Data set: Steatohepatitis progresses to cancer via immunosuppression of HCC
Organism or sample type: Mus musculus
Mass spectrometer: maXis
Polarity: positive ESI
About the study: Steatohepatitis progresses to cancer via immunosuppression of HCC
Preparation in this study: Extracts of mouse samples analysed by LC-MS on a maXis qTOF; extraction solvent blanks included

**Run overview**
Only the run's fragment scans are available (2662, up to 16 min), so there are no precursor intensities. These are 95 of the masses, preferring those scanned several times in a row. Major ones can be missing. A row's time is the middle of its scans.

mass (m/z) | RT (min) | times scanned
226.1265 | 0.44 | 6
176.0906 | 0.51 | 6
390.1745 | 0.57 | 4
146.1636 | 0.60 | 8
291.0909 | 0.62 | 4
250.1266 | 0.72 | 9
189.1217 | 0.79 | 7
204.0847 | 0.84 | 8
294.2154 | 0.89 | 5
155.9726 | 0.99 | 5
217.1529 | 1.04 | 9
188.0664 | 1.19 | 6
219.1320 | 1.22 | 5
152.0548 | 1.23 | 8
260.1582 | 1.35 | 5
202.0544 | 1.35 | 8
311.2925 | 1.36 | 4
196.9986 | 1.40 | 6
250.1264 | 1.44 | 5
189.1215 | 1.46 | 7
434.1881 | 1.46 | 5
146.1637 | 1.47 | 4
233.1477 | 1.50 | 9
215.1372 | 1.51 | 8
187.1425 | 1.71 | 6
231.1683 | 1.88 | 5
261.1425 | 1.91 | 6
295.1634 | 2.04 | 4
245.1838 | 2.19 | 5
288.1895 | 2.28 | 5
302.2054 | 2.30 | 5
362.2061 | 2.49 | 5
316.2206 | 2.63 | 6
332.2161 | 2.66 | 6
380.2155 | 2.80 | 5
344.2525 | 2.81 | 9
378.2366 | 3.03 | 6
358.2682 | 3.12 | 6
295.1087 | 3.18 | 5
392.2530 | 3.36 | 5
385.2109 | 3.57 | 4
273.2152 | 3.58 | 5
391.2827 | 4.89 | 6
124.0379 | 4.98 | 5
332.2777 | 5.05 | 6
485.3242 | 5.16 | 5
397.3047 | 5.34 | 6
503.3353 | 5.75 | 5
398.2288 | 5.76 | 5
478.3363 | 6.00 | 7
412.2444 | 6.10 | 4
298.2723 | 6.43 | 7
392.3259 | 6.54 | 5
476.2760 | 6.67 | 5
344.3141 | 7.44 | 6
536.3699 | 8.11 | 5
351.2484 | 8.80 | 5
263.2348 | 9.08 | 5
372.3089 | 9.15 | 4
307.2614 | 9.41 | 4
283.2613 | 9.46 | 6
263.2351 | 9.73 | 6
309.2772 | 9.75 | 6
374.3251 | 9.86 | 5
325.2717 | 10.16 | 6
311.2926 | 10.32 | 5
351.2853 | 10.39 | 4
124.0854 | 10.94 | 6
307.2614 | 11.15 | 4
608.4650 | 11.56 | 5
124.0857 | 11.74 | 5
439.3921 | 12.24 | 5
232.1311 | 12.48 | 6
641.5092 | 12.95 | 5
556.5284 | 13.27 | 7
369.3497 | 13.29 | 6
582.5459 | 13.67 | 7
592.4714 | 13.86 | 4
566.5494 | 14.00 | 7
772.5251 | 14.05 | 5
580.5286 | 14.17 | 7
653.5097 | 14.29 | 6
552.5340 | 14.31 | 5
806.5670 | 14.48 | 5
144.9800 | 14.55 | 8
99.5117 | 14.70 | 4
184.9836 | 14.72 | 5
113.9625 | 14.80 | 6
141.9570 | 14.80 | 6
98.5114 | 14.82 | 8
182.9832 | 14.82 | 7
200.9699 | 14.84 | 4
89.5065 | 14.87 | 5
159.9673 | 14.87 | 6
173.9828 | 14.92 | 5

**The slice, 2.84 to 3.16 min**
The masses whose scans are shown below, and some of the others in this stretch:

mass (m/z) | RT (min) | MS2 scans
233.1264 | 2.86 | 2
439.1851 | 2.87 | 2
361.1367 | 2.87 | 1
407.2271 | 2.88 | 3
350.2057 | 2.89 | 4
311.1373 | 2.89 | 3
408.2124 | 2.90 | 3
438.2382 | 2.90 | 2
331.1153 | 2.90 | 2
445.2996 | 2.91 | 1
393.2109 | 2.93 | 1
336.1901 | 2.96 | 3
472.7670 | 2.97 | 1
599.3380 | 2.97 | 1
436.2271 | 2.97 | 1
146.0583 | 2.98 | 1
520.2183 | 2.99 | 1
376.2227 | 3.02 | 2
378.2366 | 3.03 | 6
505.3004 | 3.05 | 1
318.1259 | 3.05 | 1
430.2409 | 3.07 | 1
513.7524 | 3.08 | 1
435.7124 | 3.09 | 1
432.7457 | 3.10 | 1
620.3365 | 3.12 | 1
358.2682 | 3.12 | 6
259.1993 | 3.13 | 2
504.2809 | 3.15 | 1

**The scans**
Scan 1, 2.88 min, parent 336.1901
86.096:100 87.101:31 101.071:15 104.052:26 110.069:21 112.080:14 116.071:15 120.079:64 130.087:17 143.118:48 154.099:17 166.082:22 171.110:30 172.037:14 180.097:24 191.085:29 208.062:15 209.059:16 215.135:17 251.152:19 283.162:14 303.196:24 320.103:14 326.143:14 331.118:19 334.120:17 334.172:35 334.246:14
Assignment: Best ion formula, uncertain: C17H26N3O4+. Estimated probability 0.58.
Structure candidates for C17H25N3O4 [M+H]+, most likely first: Gly-Leu-Phe, CC(C)CC(NC(=O)CN)C(=O)NC(Cc1ccccc1)C(=O)O, p=0.38 | Leu-Gly-Phe, CC(C)CC(N)C(=O)NCC(=O)NC(Cc1ccccc1)C(=O)O, p=0.05 | something else, p=0.57
Assigned peaks: 86.096: C5H12N+ | 101.071: C4H9N2O+ | 110.069: C5H8N3+ | 116.071: C5H10NO2+ | 120.079: C8H10N+ | 143.118: C7H15N2O+ | 166.082: C4H12N3O4+ | 171.110: C8H15N2O2+ | 172.037: C10H6NO2+ | 180.097: C5H14N3O4+ | 191.085: C15H11+ | 215.135: C10H19N2O3+ | 283.162: C14H23N2O4+

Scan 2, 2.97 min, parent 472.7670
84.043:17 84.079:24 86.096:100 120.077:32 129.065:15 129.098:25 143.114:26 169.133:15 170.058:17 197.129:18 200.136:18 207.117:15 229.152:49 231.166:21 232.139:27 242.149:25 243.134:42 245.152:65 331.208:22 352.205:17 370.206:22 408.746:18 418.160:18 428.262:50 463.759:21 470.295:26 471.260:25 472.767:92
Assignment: By mass alone: 86.096 C5H12N+, 84.079 C5H10N+. Formula: undetermined. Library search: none.

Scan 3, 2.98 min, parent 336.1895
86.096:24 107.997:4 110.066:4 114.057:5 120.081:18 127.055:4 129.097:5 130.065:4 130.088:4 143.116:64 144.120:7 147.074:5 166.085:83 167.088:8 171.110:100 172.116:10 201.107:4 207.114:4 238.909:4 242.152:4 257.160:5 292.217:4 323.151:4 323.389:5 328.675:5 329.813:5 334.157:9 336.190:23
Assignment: Ion C17H26N3O4+, likely [M+H]+ of C17H25N3O4; structure open. Estimated probability 0.96.
Structure candidates for C17H25N3O4 [M+H]+, most likely first: Gly-Leu-Phe, CC(C)CC(NC(=O)CN)C(=O)NC(Cc1ccccc1)C(=O)O, p=0.30 | Gly-Ile-Phe, CCC(C)C(NC(=O)CN)C(=O)NC(Cc1ccccc1)C(=O)O, p=0.07 | something else, p=0.63
Assigned peaks: 86.096: C5H12N+ | 120.081: C8H10N+ | 130.065: C9H8N+ | 143.116: C7H15N2O+ | 147.074: C5H11N2O3+ | 166.085: C9H12NO2+ | 171.110: C8H15N2O2+ | 336.190: C17H26N3O4+ precursor

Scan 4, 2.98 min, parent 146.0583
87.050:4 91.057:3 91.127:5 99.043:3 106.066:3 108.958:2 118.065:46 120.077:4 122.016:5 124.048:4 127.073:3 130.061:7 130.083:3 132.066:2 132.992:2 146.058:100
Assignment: The ion is C9H8NO+. Estimated probability 0.94.
Assigned peaks: 118.065: C8H8N+ | 146.058: C9H8NO+ precursor

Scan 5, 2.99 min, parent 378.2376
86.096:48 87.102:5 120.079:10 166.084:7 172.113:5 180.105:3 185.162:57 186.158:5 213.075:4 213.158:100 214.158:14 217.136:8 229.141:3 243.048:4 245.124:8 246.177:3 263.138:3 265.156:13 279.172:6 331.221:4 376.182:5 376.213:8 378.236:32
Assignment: Ion C20H32N3O4+, likely [M+H]+ of C20H31N3O4; structure open. Estimated probability 0.96.
Structure candidates for C20H31N3O4 [M+H]+, most likely first: Leu-Val-Phe, CC(C)CC(N)C(=O)NC(C(=O)NC(Cc1ccccc1)C(=O)O)C(C)C, p=0.15 | Ile-Val-Phe, CCC(C)C(N)C(=O)NC(C(=O)NC(Cc1ccccc1)C(=O)O)C(C)C, p=0.08 | Val-Ile-Phe, CCC(C)C(NC(=O)C(N)C(C)C)C(=O)NC(Cc1ccccc1)C(=O)O, p=0.05 | Val-Leu-Phe, CC(C)CC(NC(=O)C(N)C(C)C)C(=O)NC(Cc1ccccc1)C(=O)O, p=0.04 | something else, p=0.68
Assigned peaks: 86.096: C5H12N+ | 120.079: C8H10N+ | 166.084: C9H12NO2+ | 185.162: C10H21N2O+ | 186.158: C9H20N3O+ | 213.158: C11H21N2O2+ | 214.158: C15H20N+ | 245.124: C14H17N2O2+ | 265.156: C19H21O+ | 378.236: C20H32N3O4+ precursor

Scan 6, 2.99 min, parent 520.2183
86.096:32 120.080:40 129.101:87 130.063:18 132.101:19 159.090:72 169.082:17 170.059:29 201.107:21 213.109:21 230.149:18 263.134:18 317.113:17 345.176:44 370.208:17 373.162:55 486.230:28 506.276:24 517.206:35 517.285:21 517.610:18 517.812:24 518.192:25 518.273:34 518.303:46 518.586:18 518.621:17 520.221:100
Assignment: Losses from the precursor: H2S to 486.230. By mass alone: 86.096 C5H12N+. Formula: undetermined. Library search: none.

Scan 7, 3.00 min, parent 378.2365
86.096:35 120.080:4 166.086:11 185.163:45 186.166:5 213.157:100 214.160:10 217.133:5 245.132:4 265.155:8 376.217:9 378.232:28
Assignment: Ion C20H32N3O4+, likely [M+H]+ of C20H31N3O4; structure open. Estimated probability 0.71.
Structure candidates for C20H31N3O4 [M+H]+, most likely first: Ile-Val-Phe, CCC(C)C(N)C(=O)NC(C(=O)NC(Cc1ccccc1)C(=O)O)C(C)C, p=0.04 | Val-Ile-Phe, CCC(C)C(NC(=O)C(N)C(C)C)C(=O)NC(Cc1ccccc1)C(=O)O, p=0.04 | Val-Leu-Phe, CC(C)CC(NC(=O)C(N)C(C)C)C(=O)NC(Cc1ccccc1)C(=O)O, p=0.03 | something else, p=0.89
Assigned peaks: 86.096: C5H12N+ | 166.086: C9H12NO2+ | 185.163: C10H21N2O+ | 213.157: C11H21N2O2+ | 217.133: C13H17N2O+ | 245.132: C19H17+ | 378.232: C20H32N3O4+ precursor

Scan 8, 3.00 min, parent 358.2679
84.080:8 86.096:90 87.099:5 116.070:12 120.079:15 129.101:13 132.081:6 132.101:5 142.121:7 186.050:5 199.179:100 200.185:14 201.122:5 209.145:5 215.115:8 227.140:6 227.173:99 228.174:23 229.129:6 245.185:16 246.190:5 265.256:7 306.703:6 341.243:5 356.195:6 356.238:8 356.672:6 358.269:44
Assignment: Ion C18H36N3O4+, likely [M+H]+ of C18H35N3O4; structure open. Estimated probability 0.96.
Structure candidates for C18H35N3O4 [M+H]+, most likely first: Leu-leu-leu, CC(C)CC(N)C(=O)NC(CC(C)C)C(=O)NC(CC(C)C)C(=O)O, p=0.14 | Ile-Ile-Ile, CCC(C)C(N)C(=O)NC(C(=O)NC(C(=O)O)C(C)CC)C(C)CC, p=0.04 | Ile-Leu-Leu, CCC(C)C(N)C(=O)NC(CC(C)C)C(=O)NC(CC(C)C)C(=O)O, p=0.03 | Leu-Ile-Leu, CCC(C)C(NC(=O)C(N)CC(C)C)C(=O)NC(CC(C)C)C(=O)O, p=0.03 | something else, p=0.76
Assigned peaks: 84.080: C5H10N+ | 86.096: C5H12N+ | 116.070: C5H10NO2+ | 120.079: C8H10N+ | 129.101: C6H13N2O+ | 132.081: C9H10N+ | 132.101: C6H14NO2+ | 142.121: C8H16NO+ | 199.179: C11H23N2O+ | 201.122: C9H17N2O3+ | 227.140: C11H19N2O3+ | 227.173: C12H23N2O2+ | 245.185: C12H25N2O3+ | 341.243: C18H33N2O4+ | 358.269: C18H36N3O4+ precursor

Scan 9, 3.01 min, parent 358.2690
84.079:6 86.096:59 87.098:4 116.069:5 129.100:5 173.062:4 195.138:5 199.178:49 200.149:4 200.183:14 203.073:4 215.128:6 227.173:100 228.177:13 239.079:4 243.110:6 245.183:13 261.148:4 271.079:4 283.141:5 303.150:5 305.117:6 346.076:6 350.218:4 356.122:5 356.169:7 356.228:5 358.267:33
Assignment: Ion C18H36N3O4+, likely [M+H]+ of C18H35N3O4; structure open. Estimated probability 0.95.
Structure candidates for C18H35N3O4 [M+H]+, most likely first: Leu-leu-leu, CC(C)CC(N)C(=O)NC(CC(C)C)C(=O)NC(CC(C)C)C(=O)O, p=0.14 | Ile-Ile-Ile, CCC(C)C(N)C(=O)NC(C(=O)NC(C(=O)O)C(C)CC)C(C)CC, p=0.04 | Ile-Leu-Leu, CCC(C)C(N)C(=O)NC(CC(C)C)C(=O)NC(CC(C)C)C(=O)O, p=0.03 | Leu-Ile-Leu, CCC(C)C(NC(=O)C(N)CC(C)C)C(=O)NC(CC(C)C)C(=O)O, p=0.03 | something else, p=0.76
Assigned peaks: 84.079: C5H10N+ | 86.096: C5H12N+ | 116.069: C5H10NO2+ | 129.100: C6H13N2O+ | 195.138: C12H19O2+ | 199.178: C11H23N2O+ | 215.128: C11H19O4+ | 227.173: C12H23N2O2+ | 245.183: C12H25N2O3+ | 358.267: C18H36N3O4+ precursor

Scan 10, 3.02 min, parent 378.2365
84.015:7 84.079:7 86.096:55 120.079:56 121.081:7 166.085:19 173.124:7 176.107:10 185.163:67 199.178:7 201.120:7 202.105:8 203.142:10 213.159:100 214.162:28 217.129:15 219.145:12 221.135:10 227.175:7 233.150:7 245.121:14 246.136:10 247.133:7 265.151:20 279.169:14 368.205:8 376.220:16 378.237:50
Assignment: Ion C20H32N3O4+, likely [M+H]+ of C20H31N3O4; structure open. Estimated probability 0.93.
Structure candidates for C20H31N3O4 [M+H]+, most likely first: Leu-Val-Phe, CC(C)CC(N)C(=O)NC(C(=O)NC(Cc1ccccc1)C(=O)O)C(C)C, p=0.15 | Ile-Val-Phe, CCC(C)C(N)C(=O)NC(C(=O)NC(Cc1ccccc1)C(=O)O)C(C)C, p=0.08 | Val-Ile-Phe, CCC(C)C(NC(=O)C(N)C(C)C)C(=O)NC(Cc1ccccc1)C(=O)O, p=0.05 | Val-Leu-Phe, CC(C)CC(NC(=O)C(N)C(C)C)C(=O)NC(Cc1ccccc1)C(=O)O, p=0.04 | something else, p=0.68
Assigned peaks: 84.079: C5H10N+ | 86.096: C5H12N+ | 120.079: C8H10N+ | 166.085: C9H12NO2+ | 176.107: C11H14NO+ | 185.163: C10H21N2O+ | 199.178: C11H23N2O+ | 201.120: C9H17N2O3+ | 202.105: C9H16NO4+ | 203.142: C14H19O+ | 213.159: C11H21N2O2+ | 265.151: C14H21N2O3+ | 279.169: C15H23N2O3+ | 378.237: C20H32N3O4+ precursor

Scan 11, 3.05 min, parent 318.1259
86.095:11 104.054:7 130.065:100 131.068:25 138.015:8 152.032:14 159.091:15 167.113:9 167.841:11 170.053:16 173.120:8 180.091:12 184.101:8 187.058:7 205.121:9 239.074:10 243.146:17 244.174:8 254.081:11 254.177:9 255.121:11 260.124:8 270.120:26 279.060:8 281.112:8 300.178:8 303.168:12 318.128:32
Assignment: Losses from the precursor: CH4S to 270.120. By mass alone: 86.095 C5H12N+. Formula: undetermined. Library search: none.

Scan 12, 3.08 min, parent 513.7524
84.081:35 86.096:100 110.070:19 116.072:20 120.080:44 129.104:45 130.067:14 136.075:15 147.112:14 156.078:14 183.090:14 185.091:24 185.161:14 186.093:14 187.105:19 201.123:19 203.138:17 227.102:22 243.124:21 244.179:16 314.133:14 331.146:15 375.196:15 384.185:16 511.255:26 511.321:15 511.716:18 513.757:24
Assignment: By mass alone: 120.080 C8H10N+, 86.096 C5H12N+, 84.081 C5H10N+. Formula: undetermined. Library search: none.

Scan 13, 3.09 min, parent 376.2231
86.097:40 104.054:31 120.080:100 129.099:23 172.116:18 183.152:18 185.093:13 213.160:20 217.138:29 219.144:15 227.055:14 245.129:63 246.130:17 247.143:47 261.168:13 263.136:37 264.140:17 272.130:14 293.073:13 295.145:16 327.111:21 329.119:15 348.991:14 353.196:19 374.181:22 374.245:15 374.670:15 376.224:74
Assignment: Ion C20H30N3O4+, likely [M+H]+ of C20H29N3O4; structure open. A better scan would help confirm this. Estimated probability 0.71.
Structure candidates for C20H29N3O4 [M+H]+, most likely first: Ile-Phe-Pro, CCC(C)C(N)C(=O)NC(Cc1ccccc1)C(=O)N1CCCC1C(=O)O, p=0.10 | Ile-Pro-Phe, CCC(C)C(N)C(=O)N1CCCC1C(=O)NC(Cc1ccccc1)C(=O)O, p=0.10 | Leu-Pro-Phe, CC(C)CC(N)C(=O)N1CCCC1C(=O)NC(Cc1ccccc1)C(=O)O, p=0.10 | Leu-Phe-Pro, CC(C)CC(N)C(=O)NC(Cc1ccccc1)C(=O)N1CCCC1C(=O)O, p=0.08 | CC(C)CC(N)C(=O)N1CCC(C(=O)NC(C(=O)O)c2ccccc2)CC1, p=0.04 | something else, p=0.58
Assigned peaks: 86.097: C5H12N+ | 120.080: C8H10N+ | 263.136: C14H19N2O3+ | 376.224: C20H30N3O4+ precursor

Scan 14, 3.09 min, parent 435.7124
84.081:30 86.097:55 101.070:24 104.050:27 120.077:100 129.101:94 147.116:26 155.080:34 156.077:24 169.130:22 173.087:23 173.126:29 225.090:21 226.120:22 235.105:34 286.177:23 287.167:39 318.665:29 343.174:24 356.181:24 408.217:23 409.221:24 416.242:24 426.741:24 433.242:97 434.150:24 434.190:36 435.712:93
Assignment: By mass alone: 101.070 C4H9N2O+, 86.097 C5H12N+, 84.081 C5H10N+. Formula: undetermined. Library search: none.

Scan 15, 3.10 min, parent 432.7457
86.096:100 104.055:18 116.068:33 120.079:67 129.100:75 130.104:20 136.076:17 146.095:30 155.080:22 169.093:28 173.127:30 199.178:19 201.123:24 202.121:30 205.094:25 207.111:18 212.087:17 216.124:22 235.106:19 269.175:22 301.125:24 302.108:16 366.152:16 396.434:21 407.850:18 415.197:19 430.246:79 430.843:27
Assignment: By mass alone: 116.068 C5H10NO2+, 86.096 C5H12N+. Formula: undetermined. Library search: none.

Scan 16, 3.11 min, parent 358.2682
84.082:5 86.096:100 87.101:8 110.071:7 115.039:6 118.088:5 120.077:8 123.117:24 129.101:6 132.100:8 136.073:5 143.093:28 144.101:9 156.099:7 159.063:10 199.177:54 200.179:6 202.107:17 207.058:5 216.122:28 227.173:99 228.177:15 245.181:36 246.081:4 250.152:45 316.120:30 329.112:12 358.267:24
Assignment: Ion C18H36N3O4+, likely [M+H]+ of C18H35N3O4; structure open. Estimated probability 0.93.
Structure candidates for C18H35N3O4 [M+H]+, most likely first: Leu-leu-leu, CC(C)CC(N)C(=O)NC(CC(C)C)C(=O)NC(CC(C)C)C(=O)O, p=0.14 | Ile-Ile-Ile, CCC(C)C(N)C(=O)NC(C(=O)NC(C(=O)O)C(C)CC)C(C)CC, p=0.04 | Ile-Leu-Leu, CCC(C)C(N)C(=O)NC(CC(C)C)C(=O)NC(CC(C)C)C(=O)O, p=0.03 | Leu-Ile-Leu, CCC(C)C(NC(=O)C(N)CC(C)C)C(=O)NC(CC(C)C)C(=O)O, p=0.03 | something else, p=0.76
Assigned peaks: 86.096: C5H12N+ | 110.071: C5H8N3+ | 115.039: C5H7O3+ | 123.117: C9H15+ | 129.101: C6H13N2O+ | 132.100: C6H14NO2+ | 136.073: C8H10NO+ | 144.101: C7H14NO2+ | 156.099: C8H14NO2+ | 159.063: C7H11O4+ | 202.107: C9H16NO4+ | 216.122: C10H18NO4+ | 227.173: C12H23N2O2+ | 358.267: C18H36N3O4+ precursor

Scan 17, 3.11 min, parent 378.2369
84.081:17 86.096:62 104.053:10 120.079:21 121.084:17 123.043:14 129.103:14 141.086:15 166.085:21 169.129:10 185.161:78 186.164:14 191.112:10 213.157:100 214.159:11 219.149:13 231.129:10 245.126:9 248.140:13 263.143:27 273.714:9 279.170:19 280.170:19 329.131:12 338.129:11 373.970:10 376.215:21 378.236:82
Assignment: Best ion formula, uncertain: C20H32N3O4+. Estimated probability 0.59.
Structure candidates for C20H31N3O4 [M+H]+, most likely first: Val-Ile-Phe, CCC(C)C(NC(=O)C(N)C(C)C)C(=O)NC(Cc1ccccc1)C(=O)O, p=0.14 | Leu-Val-Phe, CC(C)CC(N)C(=O)NC(C(=O)NC(Cc1ccccc1)C(=O)O)C(C)C, p=0.07 | Ile-Val-Phe, CCC(C)C(N)C(=O)NC(C(=O)NC(Cc1ccccc1)C(=O)O)C(C)C, p=0.07 | Val-Leu-Phe, CC(C)CC(NC(=O)C(N)C(C)C)C(=O)NC(Cc1ccccc1)C(=O)O, p=0.05 | something else, p=0.67
Assigned peaks: 84.081: C5H10N+ | 86.096: C5H12N+ | 120.079: C8H10N+ | 121.084: C5H13O3+ | 123.043: C7H7O2+ | 166.085: C9H12NO2+ | 185.161: C10H21N2O+ | 213.157: C11H21N2O2+ | 219.149: C13H19N2O+ | 245.126: C14H17N2O2+ | 248.140: C18H18N+ | 263.143: C19H19O+ | 279.170: C15H23N2O3+ | 280.170: C19H22NO+ | 378.236: C20H32N3O4+ precursor

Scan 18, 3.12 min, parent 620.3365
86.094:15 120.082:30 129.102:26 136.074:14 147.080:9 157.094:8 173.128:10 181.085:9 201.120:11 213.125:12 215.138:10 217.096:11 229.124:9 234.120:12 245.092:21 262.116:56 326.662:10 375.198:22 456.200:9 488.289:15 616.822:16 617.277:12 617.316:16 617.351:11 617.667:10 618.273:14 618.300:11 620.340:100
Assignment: Losses from the precursor: C5H8O4 to 488.289. By mass alone: 86.094 C5H12N+. Formula: undetermined. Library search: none.

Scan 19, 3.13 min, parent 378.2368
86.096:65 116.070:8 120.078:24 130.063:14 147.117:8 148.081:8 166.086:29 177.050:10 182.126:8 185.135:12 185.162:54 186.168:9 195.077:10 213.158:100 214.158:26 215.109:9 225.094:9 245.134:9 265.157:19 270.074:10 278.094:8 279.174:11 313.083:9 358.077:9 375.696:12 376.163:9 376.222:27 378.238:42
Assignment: Best ion formula, uncertain: C20H32N3O4+. Estimated probability 0.60.
Structure candidates for C20H31N3O4 [M+H]+, most likely first: Val-Ile-Phe, CCC(C)C(NC(=O)C(N)C(C)C)C(=O)NC(Cc1ccccc1)C(=O)O, p=0.08 | Leu-Val-Phe, CC(C)CC(N)C(=O)NC(C(=O)NC(Cc1ccccc1)C(=O)O)C(C)C, p=0.08 | Ile-Val-Phe, CCC(C)C(N)C(=O)NC(C(=O)NC(Cc1ccccc1)C(=O)O)C(C)C, p=0.06 | something else, p=0.78
Assigned peaks: 86.096: C5H12N+ | 116.070: C5H10NO2+ | 130.063: C9H8N+ | 147.117: C11H15+ | 166.086: C9H12NO2+ | 182.126: C9H16N3O+ | 185.162: C10H21N2O+ | 213.158: C11H21N2O2+ | 265.157: C19H21O+ | 378.238: C20H32N3O4+ precursor

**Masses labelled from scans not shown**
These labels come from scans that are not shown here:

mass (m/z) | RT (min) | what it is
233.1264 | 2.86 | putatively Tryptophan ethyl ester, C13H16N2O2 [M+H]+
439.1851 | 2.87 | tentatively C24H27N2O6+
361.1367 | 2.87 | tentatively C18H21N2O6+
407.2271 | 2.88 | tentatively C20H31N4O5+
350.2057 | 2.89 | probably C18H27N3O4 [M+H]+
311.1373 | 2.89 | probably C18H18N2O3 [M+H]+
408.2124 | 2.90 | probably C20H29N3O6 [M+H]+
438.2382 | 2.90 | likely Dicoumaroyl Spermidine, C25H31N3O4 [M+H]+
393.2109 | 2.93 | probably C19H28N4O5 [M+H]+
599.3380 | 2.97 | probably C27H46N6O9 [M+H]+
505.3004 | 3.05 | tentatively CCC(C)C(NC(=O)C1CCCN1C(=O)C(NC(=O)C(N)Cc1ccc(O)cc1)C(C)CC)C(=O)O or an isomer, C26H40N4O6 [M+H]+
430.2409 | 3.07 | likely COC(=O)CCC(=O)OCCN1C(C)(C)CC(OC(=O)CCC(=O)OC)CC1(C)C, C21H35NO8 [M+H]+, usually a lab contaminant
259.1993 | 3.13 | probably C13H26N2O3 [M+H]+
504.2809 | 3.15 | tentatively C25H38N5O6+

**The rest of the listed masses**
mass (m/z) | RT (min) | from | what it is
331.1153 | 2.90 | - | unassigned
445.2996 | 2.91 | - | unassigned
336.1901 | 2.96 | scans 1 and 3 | probably C17H25N3O4 [M+H]+
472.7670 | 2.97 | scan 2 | unassigned
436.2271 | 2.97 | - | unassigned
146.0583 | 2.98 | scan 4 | C9H8NO+
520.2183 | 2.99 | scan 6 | unassigned
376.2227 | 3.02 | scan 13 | probably C20H29N3O4 [M+H]+
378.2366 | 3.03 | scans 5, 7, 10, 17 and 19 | probably C20H31N3O4 [M+H]+
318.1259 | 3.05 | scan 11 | unassigned
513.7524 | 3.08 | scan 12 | unassigned
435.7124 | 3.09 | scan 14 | unassigned
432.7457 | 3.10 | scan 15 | unassigned
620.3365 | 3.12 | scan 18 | unassigned
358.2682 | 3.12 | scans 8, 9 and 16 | probably C18H35N3O4 [M+H]+